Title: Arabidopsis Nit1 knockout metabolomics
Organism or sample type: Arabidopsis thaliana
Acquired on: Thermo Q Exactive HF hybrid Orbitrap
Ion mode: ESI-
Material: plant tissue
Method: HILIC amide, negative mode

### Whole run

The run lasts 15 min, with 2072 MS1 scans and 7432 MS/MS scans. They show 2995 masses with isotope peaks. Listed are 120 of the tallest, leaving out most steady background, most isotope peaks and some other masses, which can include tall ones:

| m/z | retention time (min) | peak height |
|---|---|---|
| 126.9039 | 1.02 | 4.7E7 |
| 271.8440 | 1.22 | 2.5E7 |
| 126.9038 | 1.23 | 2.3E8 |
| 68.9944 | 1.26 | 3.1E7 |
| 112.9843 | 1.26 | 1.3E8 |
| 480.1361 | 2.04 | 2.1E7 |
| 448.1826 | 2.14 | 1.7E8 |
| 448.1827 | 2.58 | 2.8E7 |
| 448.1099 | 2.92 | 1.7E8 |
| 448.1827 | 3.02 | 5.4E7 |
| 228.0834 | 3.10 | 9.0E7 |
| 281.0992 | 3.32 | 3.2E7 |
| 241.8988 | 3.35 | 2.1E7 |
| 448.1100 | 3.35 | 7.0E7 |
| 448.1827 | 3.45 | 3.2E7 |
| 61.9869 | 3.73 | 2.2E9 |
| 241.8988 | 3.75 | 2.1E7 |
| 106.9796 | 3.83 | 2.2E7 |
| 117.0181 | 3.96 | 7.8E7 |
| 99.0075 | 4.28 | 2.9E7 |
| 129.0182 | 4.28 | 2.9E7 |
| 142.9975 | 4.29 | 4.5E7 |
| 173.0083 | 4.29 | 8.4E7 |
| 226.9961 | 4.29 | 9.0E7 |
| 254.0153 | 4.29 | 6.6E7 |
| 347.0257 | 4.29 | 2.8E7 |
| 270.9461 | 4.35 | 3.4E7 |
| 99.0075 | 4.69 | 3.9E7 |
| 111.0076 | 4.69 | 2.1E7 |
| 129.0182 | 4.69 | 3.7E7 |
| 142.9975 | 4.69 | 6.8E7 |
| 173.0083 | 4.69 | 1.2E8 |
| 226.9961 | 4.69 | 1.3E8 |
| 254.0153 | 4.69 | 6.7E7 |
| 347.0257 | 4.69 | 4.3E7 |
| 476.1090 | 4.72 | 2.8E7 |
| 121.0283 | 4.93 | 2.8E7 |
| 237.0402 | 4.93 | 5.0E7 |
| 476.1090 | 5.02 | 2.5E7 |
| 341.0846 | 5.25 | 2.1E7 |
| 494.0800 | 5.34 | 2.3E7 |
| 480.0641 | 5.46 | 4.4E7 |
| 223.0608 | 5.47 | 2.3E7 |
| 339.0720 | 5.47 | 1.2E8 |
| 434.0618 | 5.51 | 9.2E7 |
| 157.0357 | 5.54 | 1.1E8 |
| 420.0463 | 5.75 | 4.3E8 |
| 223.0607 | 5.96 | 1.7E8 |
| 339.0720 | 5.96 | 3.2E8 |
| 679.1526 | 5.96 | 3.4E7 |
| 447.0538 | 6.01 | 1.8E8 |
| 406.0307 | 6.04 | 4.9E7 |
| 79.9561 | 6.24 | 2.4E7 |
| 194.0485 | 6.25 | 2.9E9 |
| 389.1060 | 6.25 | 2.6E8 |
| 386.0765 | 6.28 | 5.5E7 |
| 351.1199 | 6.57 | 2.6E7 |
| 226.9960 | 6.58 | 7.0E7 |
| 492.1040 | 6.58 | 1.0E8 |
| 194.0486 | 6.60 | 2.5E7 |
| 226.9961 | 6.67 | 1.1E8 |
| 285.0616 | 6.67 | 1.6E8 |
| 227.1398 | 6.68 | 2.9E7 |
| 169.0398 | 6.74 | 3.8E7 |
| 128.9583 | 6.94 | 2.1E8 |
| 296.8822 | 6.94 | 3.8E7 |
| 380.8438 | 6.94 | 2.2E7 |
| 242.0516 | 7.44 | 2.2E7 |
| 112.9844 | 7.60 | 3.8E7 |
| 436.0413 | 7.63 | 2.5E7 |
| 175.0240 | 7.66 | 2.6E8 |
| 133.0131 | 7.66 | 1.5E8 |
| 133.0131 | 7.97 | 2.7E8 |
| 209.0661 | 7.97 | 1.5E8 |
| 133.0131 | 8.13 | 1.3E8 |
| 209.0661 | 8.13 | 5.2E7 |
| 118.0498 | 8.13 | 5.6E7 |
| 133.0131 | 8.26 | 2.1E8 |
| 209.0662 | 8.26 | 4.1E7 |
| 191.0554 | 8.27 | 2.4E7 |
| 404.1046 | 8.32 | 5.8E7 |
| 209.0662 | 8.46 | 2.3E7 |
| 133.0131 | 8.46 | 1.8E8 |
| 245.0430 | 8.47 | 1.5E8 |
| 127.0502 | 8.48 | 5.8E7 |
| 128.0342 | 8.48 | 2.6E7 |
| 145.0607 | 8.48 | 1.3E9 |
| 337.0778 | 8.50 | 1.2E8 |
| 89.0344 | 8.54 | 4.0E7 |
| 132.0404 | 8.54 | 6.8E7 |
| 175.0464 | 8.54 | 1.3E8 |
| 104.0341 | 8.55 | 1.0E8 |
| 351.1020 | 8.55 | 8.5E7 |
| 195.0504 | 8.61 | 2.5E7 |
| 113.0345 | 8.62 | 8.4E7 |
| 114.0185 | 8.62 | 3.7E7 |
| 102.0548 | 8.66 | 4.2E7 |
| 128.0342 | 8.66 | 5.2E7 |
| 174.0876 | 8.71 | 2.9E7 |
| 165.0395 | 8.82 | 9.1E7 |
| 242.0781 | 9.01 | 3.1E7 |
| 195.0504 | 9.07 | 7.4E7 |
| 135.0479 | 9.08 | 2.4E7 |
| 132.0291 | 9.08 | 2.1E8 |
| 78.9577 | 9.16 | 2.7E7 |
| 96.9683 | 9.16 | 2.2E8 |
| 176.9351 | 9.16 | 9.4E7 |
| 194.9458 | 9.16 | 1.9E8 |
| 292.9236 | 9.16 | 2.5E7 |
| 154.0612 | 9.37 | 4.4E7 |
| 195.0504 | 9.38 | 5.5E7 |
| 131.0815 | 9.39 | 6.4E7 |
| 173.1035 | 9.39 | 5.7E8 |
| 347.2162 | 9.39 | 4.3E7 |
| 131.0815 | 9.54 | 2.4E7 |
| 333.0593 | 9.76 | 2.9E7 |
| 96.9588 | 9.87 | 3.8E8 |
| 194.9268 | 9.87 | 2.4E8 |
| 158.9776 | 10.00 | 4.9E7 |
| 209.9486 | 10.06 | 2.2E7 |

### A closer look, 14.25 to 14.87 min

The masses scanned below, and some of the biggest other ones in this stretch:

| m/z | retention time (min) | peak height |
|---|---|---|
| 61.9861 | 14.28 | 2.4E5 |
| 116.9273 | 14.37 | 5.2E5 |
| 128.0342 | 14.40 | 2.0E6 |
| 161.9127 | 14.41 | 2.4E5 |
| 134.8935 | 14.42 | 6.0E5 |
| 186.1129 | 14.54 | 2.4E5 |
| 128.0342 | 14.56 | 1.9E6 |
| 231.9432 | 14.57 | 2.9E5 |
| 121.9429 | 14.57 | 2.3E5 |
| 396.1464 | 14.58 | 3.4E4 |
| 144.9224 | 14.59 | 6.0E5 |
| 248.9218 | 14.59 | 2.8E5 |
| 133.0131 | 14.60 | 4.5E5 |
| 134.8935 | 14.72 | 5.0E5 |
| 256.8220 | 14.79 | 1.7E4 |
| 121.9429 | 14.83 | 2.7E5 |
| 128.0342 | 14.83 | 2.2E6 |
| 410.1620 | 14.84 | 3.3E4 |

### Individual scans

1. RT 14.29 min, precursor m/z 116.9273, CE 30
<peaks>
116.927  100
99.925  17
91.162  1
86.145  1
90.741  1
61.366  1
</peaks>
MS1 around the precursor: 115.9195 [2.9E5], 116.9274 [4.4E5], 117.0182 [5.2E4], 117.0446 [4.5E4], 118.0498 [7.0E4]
Likely inorganic or metal-containing ion. This scan alone may not settle the call. Estimated probability 0.77.

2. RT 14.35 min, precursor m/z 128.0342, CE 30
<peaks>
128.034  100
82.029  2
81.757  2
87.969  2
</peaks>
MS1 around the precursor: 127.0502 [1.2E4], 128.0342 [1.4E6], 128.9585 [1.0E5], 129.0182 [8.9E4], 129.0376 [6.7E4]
Composition C5H6NO3-; not identified further. This scan alone may not settle the call.

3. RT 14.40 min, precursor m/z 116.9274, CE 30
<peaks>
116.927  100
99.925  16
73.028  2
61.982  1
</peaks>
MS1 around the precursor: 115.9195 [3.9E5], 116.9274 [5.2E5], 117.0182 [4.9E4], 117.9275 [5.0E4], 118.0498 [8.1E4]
Likely inorganic or metal-containing ion. This scan alone may not settle the call. Estimated probability 0.78.

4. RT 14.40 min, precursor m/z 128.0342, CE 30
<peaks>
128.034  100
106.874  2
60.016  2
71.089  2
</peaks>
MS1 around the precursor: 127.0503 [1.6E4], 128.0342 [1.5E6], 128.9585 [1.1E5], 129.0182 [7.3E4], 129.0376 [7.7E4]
Tentative composition C5H6NO3-. This scan alone may not settle the call.

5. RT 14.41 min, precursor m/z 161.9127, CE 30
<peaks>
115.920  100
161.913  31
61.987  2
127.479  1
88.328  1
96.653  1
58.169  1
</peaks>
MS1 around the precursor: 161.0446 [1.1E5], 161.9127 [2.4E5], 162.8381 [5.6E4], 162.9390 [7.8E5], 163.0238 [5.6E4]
Likely inorganic or metal-containing ion. This scan alone may not settle the call. Estimated probability 0.77.

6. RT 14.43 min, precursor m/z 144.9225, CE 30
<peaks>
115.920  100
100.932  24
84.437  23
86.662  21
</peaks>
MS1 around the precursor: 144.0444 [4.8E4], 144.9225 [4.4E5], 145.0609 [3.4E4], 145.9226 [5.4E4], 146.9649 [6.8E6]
Likely inorganic or metal-containing ion. Estimated probability 0.80.

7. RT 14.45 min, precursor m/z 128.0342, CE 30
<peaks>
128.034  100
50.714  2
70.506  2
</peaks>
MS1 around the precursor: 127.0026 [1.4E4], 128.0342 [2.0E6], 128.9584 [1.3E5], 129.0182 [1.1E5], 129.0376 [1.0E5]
Composition C5H6NO3-; not identified further. This scan alone may not settle the call.

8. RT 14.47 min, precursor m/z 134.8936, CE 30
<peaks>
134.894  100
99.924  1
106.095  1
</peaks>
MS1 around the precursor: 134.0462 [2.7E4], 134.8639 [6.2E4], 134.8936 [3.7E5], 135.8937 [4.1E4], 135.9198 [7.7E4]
Likely inorganic or metal-containing ion. This scan alone may not settle the call. Estimated probability 0.75.

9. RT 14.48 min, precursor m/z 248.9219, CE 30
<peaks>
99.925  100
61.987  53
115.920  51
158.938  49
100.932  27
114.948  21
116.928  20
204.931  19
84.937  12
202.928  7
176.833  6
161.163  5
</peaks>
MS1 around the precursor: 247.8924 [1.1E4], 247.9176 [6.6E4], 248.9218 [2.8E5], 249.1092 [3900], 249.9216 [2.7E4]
Likely inorganic or metal-containing ion. Estimated probability 0.80.

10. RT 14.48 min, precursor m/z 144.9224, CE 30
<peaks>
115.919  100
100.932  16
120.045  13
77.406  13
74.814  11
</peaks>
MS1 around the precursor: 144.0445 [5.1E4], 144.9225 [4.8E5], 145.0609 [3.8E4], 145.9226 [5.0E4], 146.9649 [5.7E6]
Likely inorganic or metal-containing ion. This scan alone may not settle the call. Estimated probability 0.71.

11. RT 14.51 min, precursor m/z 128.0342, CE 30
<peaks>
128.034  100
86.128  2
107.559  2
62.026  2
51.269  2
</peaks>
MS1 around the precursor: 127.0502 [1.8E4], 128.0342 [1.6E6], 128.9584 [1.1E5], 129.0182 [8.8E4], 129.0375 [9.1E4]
Composition C5H6NO3-; not identified further. This scan alone may not settle the call.

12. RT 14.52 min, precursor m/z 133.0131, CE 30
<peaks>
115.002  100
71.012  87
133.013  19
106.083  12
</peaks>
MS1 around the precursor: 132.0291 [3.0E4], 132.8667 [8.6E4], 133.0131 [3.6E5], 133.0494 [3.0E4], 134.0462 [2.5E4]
Tentative composition C4H5O5-. Estimated probability 0.52.
Peaks:
  71.012 C3H3O2-
  115.002 C4H3O4-
  133.013 C4H5O5- precursor

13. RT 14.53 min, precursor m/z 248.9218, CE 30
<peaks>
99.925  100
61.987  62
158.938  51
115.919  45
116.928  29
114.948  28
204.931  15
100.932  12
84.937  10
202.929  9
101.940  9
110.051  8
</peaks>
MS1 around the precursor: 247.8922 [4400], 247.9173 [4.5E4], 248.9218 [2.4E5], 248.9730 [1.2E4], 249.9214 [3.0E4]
Likely inorganic or metal-containing ion. Estimated probability 0.80.

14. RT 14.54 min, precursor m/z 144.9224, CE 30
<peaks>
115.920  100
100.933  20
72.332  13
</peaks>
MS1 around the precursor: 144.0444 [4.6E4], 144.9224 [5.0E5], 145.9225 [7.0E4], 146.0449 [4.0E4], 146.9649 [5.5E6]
Likely inorganic or metal-containing ion. Estimated probability 0.80.

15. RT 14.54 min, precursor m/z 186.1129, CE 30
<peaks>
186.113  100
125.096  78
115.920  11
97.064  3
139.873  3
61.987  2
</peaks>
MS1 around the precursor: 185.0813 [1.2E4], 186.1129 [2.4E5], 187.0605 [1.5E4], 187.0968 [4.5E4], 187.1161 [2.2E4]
[M-H]- of C9H17NO3; best candidate, uncertain: 9-amino-9-oxononanoic acid, NC(=O)CCCCCCCC(=O)O. Estimated probability 0.50. Class: Fatty Acyls.
Possible structures for C9H17NO3 [M-H]- (probability):
  9-amino-9-oxononanoic acid, NC(=O)CCCCCCCC(=O)O (50%)
  8-amino-2-methyl-8-oxooctanoic acid, CC(CCCCCC(N)=O)C(=O)O (4%)
  something else (46%)
Peaks:
  125.096 C8H13O-
  186.113 C9H16NO3- precursor

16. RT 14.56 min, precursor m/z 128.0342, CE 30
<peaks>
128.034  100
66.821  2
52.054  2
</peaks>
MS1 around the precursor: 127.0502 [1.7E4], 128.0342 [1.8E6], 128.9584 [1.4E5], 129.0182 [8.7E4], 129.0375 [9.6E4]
Tentative composition C5H6NO3-. This scan alone may not settle the call.

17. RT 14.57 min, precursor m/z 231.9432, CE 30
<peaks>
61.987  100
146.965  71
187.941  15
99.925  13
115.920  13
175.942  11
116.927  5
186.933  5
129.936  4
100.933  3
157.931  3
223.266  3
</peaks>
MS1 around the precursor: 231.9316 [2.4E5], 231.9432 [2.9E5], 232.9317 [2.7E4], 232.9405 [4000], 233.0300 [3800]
Likely inorganic or metal-containing ion. Estimated probability 0.80.

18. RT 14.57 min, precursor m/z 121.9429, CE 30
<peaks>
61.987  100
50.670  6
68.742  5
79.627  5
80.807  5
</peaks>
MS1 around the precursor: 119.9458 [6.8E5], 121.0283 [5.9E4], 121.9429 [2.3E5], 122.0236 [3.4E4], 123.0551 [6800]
Likely inorganic or metal-containing ion. This scan alone may not settle the call. Estimated probability 0.74.

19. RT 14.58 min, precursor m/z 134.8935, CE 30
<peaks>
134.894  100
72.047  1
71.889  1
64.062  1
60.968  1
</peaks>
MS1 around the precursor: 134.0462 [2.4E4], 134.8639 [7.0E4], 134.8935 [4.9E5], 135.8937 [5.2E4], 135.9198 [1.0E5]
Likely inorganic or metal-containing ion. This scan alone may not settle the call. Estimated probability 0.68.

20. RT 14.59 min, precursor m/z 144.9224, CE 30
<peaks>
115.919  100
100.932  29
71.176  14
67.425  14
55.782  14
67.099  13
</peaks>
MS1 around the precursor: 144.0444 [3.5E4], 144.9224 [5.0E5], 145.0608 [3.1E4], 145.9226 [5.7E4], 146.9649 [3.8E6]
Likely inorganic or metal-containing ion. This scan alone may not settle the call. Estimated probability 0.73.

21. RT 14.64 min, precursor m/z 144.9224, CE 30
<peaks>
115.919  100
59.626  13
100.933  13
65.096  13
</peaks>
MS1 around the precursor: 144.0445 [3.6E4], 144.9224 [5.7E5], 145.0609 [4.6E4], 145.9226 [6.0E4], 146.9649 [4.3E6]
Likely inorganic or metal-containing ion. This scan alone may not settle the call. Estimated probability 0.77.

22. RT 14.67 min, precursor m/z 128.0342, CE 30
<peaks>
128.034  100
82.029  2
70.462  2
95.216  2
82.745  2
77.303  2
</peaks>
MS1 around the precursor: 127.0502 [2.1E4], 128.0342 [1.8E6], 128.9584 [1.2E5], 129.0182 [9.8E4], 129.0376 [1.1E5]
Composition C5H6NO3-; not identified further. This scan alone may not settle the call.

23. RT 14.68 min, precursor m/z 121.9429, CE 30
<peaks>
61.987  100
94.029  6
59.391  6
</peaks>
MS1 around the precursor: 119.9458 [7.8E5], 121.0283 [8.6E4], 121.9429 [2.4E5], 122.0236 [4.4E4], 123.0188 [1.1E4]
Likely inorganic or metal-containing ion. This scan alone may not settle the call. Estimated probability 0.72.

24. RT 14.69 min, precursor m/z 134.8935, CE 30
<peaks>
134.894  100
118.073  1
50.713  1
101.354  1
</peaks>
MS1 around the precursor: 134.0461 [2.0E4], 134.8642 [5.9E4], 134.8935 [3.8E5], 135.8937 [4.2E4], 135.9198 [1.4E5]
Likely inorganic or metal-containing ion. This scan alone may not settle the call. Estimated probability 0.73.

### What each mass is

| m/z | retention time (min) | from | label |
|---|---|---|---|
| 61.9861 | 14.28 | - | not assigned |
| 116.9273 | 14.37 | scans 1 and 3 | probably an inorganic or metal-containing ion |
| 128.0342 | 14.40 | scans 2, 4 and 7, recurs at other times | probably C5H6NO3- (perhaps background, or a peak's tail) |
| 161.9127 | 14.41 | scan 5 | probably an inorganic or metal-containing ion |
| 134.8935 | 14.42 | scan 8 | probably an inorganic or metal-containing ion |
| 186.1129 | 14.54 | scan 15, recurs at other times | tentatively 9-amino-9-oxononanoic acid, C9H17NO3 [M-H]- (perhaps background, or a peak's tail) |
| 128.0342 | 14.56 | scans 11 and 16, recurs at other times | probably C5H6NO3- (perhaps background, or a peak's tail) |
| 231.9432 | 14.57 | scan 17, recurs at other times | probably an inorganic or metal-containing ion (perhaps background, or a peak's tail) |
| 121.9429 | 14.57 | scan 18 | probably an inorganic or metal-containing ion |
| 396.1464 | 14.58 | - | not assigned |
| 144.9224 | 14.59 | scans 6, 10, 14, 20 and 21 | probably an inorganic or metal-containing ion |
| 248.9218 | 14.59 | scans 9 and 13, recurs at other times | probably an inorganic or metal-containing ion (perhaps background, or a peak's tail) |
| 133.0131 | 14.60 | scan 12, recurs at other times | tentatively C4H5O5- (perhaps background, or a peak's tail) |
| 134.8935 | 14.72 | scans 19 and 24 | probably an inorganic or metal-containing ion |
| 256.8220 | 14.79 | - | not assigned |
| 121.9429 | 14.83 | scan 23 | probably an inorganic or metal-containing ion |
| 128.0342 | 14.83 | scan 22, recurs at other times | probably C5H6NO3- (perhaps background, or a peak's tail) |
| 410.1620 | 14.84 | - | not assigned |